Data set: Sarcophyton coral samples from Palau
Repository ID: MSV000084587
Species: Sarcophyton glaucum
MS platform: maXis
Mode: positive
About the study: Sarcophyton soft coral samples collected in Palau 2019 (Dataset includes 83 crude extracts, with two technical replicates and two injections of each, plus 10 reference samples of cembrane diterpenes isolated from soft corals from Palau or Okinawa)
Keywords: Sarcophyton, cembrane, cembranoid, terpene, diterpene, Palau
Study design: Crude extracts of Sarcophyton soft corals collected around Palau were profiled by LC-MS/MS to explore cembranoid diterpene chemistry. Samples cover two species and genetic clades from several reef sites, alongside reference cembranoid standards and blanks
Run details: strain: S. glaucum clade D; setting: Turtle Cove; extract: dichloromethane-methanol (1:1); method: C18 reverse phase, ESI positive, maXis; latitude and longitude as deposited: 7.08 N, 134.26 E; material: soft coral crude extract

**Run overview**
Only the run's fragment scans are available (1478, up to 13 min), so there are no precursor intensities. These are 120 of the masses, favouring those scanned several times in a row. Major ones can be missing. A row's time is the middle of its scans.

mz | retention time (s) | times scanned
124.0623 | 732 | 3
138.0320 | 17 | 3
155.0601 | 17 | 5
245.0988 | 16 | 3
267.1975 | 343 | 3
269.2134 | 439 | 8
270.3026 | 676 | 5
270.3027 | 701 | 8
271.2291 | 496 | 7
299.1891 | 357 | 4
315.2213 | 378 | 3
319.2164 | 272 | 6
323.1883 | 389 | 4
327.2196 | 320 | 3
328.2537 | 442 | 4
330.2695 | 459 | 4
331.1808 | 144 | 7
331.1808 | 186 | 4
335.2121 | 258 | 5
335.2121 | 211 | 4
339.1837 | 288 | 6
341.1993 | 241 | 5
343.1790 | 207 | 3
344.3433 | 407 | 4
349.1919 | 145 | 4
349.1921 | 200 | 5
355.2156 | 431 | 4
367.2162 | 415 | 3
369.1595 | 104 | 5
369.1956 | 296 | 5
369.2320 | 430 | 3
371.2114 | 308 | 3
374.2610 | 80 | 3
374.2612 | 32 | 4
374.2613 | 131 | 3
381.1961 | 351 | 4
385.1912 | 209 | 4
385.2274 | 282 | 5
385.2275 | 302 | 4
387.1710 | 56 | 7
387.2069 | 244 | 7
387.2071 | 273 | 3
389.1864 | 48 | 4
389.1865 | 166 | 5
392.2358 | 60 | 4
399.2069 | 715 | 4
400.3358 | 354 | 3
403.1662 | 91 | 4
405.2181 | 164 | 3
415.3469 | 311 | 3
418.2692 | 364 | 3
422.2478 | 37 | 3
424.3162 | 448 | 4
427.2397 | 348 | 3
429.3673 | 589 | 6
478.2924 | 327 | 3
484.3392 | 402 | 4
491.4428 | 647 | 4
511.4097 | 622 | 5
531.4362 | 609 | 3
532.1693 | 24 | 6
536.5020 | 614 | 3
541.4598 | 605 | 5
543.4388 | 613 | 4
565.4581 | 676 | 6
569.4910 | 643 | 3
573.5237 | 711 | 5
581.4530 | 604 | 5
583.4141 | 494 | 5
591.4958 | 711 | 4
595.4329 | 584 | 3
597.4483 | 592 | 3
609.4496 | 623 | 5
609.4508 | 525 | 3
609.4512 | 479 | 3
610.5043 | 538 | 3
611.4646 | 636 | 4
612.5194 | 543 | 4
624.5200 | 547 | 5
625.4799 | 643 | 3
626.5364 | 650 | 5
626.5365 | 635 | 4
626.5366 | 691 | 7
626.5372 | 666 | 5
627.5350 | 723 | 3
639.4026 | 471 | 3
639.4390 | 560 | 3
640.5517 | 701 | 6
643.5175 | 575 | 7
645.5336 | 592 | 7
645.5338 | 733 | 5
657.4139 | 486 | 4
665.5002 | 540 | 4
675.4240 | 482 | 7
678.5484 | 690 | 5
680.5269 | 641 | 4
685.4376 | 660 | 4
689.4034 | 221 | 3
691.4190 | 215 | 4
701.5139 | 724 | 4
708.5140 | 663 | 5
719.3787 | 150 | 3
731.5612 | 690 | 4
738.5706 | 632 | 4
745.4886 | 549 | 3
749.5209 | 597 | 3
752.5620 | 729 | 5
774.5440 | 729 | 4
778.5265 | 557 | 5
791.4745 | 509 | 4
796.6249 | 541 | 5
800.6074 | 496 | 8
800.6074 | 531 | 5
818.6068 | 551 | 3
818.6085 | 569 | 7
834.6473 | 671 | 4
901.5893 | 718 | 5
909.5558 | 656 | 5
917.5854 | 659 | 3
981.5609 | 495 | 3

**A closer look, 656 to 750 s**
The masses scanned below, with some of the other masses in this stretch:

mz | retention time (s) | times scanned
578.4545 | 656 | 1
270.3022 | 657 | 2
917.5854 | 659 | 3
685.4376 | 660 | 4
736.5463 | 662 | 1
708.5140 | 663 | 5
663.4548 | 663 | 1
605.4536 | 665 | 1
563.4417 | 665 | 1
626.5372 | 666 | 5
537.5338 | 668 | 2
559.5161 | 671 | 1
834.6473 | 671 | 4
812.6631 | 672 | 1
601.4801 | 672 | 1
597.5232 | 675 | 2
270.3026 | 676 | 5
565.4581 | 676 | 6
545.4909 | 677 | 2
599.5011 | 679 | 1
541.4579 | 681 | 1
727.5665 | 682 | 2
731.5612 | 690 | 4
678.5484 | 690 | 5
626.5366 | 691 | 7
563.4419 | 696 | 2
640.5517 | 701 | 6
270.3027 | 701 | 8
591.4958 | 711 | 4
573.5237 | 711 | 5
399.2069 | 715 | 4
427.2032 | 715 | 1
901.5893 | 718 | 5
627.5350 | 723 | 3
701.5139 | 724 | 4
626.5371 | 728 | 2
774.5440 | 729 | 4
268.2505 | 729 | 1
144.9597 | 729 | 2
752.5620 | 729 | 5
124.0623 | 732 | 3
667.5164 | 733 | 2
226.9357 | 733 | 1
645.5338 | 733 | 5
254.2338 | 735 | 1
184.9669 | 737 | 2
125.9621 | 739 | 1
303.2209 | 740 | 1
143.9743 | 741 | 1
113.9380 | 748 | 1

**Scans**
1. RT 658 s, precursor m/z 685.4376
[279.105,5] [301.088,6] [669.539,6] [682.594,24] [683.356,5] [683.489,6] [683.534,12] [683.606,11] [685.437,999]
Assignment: The ion is C42H63NaO4P+. Another ion of the same compound would help confirm this.

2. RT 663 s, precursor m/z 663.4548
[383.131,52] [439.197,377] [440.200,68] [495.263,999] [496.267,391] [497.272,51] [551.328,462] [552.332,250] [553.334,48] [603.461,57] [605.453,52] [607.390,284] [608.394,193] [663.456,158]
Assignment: The ion is C42H64O4P+. This scan alone may not settle the call.

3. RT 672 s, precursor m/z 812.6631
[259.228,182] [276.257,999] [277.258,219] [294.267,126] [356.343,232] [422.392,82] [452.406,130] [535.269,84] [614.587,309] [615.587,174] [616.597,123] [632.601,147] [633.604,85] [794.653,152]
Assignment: Ion formula probably C47H90NO9+.

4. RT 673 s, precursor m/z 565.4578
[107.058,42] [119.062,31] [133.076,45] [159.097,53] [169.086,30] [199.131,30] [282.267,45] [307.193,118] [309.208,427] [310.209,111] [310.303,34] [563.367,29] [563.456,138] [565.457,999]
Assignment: No confident formula. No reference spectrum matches.

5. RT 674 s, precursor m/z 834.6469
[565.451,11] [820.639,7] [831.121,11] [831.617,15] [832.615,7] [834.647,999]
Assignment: Ion formula probably C47H89NNaO9+. Another ion of the same compound would help confirm this.

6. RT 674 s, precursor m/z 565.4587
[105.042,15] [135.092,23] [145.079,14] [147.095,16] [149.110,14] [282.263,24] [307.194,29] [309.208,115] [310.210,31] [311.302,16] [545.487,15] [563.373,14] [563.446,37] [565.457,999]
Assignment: Fragments with one fitting formula: 135.092 C8H11N2+. No confident formula. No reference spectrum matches.

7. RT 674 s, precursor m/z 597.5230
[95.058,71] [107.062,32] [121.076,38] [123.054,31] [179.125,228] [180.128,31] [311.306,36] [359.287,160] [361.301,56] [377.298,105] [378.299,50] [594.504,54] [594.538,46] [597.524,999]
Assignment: No confident formula. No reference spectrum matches.

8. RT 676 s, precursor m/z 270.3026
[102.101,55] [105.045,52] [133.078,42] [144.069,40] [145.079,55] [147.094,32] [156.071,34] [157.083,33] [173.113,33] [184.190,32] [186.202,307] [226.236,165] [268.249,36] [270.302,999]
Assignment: No confident formula. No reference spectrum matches.

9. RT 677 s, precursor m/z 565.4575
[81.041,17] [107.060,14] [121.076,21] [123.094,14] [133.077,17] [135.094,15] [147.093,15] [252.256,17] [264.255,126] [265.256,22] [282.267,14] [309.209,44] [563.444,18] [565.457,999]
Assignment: Fragments with one fitting formula: 107.060 C6H7N2+. No confident formula. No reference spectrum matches.

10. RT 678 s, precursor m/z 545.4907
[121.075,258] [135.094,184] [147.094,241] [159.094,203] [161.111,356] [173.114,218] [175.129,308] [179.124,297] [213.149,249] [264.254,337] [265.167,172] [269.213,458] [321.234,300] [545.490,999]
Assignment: No confident formula. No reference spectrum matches.

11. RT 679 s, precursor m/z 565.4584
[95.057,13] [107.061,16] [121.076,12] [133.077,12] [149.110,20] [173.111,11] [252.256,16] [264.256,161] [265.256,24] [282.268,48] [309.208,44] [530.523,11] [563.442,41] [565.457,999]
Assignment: Fragments with one fitting formula: 107.061 C6H7N2+. Formula candidates: C33H61N2O5+ 0.32. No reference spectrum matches.

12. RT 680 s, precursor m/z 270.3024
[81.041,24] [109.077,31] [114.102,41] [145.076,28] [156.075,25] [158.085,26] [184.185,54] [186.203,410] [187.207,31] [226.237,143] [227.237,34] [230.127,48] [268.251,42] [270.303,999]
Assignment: No confident formula. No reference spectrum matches.

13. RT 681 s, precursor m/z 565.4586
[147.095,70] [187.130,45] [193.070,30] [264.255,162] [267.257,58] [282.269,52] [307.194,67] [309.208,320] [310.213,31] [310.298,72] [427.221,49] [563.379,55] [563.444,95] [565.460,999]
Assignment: No confident formula. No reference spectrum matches.

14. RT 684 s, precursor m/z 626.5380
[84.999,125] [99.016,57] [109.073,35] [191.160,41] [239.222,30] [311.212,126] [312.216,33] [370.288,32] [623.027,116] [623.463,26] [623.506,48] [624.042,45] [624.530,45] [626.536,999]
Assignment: No confident formula. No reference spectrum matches.

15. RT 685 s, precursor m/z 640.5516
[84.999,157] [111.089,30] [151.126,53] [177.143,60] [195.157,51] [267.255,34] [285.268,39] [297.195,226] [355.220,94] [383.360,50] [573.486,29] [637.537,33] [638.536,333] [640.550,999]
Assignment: No confident formula. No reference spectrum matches.

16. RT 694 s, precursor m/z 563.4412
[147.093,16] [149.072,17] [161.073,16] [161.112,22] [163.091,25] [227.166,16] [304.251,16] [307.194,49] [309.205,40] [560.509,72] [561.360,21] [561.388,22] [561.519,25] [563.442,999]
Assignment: No confident formula. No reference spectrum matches.

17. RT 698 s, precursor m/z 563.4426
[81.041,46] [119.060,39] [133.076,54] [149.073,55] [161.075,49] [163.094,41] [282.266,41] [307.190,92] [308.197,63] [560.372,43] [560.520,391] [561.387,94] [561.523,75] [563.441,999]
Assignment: Fragments with one fitting formula: 119.060 C7H7N2+. No confident formula. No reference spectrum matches.

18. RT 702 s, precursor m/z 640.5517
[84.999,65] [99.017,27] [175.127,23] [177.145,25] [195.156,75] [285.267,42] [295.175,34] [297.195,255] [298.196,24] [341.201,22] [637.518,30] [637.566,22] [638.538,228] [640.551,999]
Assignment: No confident formula. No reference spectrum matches.

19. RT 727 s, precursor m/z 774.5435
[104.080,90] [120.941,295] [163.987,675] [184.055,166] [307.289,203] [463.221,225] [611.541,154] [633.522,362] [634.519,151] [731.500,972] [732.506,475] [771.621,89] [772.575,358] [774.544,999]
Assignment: A weak lead: PE O-38:5, C43H78NO7P, [M+Na]+. Another ion of the same compound would help confirm this.
Peaks: 463.221 C23H37NaO6P+; 611.541 C41H71O3+; 731.500 C41H73NaO7P+ (C2H5N lost); 774.544 precursor

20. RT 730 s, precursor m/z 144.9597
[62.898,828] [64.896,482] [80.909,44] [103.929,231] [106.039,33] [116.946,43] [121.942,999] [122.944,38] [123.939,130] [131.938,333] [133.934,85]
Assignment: Reads as inorganic or metal-containing ion.

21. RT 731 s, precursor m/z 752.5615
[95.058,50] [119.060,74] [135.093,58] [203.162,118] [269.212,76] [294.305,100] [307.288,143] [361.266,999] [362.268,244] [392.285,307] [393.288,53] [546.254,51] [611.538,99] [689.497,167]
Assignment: Comes out with scan 19, and together they fit one molecule, C43H78NO7P, as [M+Na]+ there and [M+H]+ here. A weak lead: PE O-38:5, C43H78NO7P, [M+H]+. This scan alone may not settle the call.
Peaks: 611.538 C41H71O3+

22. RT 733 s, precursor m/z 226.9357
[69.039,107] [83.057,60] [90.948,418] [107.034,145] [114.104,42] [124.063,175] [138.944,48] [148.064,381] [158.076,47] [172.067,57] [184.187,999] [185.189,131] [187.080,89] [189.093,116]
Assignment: Reads as inorganic or metal-containing ion. This scan alone may not settle the call.

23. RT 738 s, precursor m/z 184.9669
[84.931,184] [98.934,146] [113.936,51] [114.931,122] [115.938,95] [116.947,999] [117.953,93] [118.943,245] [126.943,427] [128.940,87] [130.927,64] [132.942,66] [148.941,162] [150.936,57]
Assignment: Reads as inorganic or metal-containing ion.

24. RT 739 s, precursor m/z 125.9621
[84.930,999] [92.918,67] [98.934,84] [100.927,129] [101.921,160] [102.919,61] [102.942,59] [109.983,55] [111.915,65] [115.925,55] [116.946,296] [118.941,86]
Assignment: Reads as inorganic or metal-containing ion.

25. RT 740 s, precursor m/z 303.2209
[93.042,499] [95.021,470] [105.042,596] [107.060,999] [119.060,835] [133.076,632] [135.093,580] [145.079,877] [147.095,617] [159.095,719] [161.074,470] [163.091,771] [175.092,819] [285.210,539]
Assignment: Precursor loses H2O to 285.210. No confident formula. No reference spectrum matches.

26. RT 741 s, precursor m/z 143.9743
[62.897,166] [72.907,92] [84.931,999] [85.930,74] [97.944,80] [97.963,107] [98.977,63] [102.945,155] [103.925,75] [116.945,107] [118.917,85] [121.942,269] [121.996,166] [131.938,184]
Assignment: Reads as inorganic or metal-containing ion.

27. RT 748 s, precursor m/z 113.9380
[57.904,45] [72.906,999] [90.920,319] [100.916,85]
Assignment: Reads as inorganic or metal-containing ion.

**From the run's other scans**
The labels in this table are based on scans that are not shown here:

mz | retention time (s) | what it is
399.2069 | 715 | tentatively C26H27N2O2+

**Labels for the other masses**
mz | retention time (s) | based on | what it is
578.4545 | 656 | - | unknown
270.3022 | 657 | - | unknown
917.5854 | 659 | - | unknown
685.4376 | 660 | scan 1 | probably C42H63NaO4P+
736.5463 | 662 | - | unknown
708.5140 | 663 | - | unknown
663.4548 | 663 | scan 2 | probably C42H64O4P+
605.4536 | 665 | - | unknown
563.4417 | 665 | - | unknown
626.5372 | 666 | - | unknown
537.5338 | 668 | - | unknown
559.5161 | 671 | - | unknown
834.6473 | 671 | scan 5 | tentatively C47H89NNaO9+
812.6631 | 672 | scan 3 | tentatively C47H90NO9+
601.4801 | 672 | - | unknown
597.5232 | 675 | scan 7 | unknown
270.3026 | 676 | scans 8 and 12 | unknown
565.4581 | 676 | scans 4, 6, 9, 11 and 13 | unknown
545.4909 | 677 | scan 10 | unknown
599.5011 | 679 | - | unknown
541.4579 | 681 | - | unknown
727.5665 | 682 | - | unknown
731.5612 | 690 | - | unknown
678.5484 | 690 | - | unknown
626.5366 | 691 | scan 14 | unknown
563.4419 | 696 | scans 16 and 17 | unknown
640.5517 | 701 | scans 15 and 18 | unknown
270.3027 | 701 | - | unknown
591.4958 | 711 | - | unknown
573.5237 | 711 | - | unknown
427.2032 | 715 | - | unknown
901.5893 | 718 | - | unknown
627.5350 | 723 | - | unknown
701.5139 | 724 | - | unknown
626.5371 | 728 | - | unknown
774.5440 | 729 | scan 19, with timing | probably [M+Na]+ of the molecule that gives 752.5620 (tentatively PE O-38:5)
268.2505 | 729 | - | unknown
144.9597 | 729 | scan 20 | probably an inorganic or metal-containing ion
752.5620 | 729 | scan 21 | tentatively PE O-38:5, C43H78NO7P [M+H]+
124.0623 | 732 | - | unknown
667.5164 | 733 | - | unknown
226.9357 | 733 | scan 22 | probably an inorganic or metal-containing ion
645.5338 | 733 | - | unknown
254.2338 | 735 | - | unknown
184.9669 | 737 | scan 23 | probably an inorganic or metal-containing ion
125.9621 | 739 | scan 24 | probably an inorganic or metal-containing ion
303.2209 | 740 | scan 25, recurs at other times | unknown (perhaps background, or a peak's tail)
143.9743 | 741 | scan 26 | probably an inorganic or metal-containing ion
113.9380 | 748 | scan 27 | probably an inorganic or metal-containing ion

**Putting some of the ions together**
- At 729 s, 2 masses probably come from one molecule, tentatively PE O-38:5 (C43H78NO7P): 752.5620 [M+H]+ and 774.5440 [M+Na]+.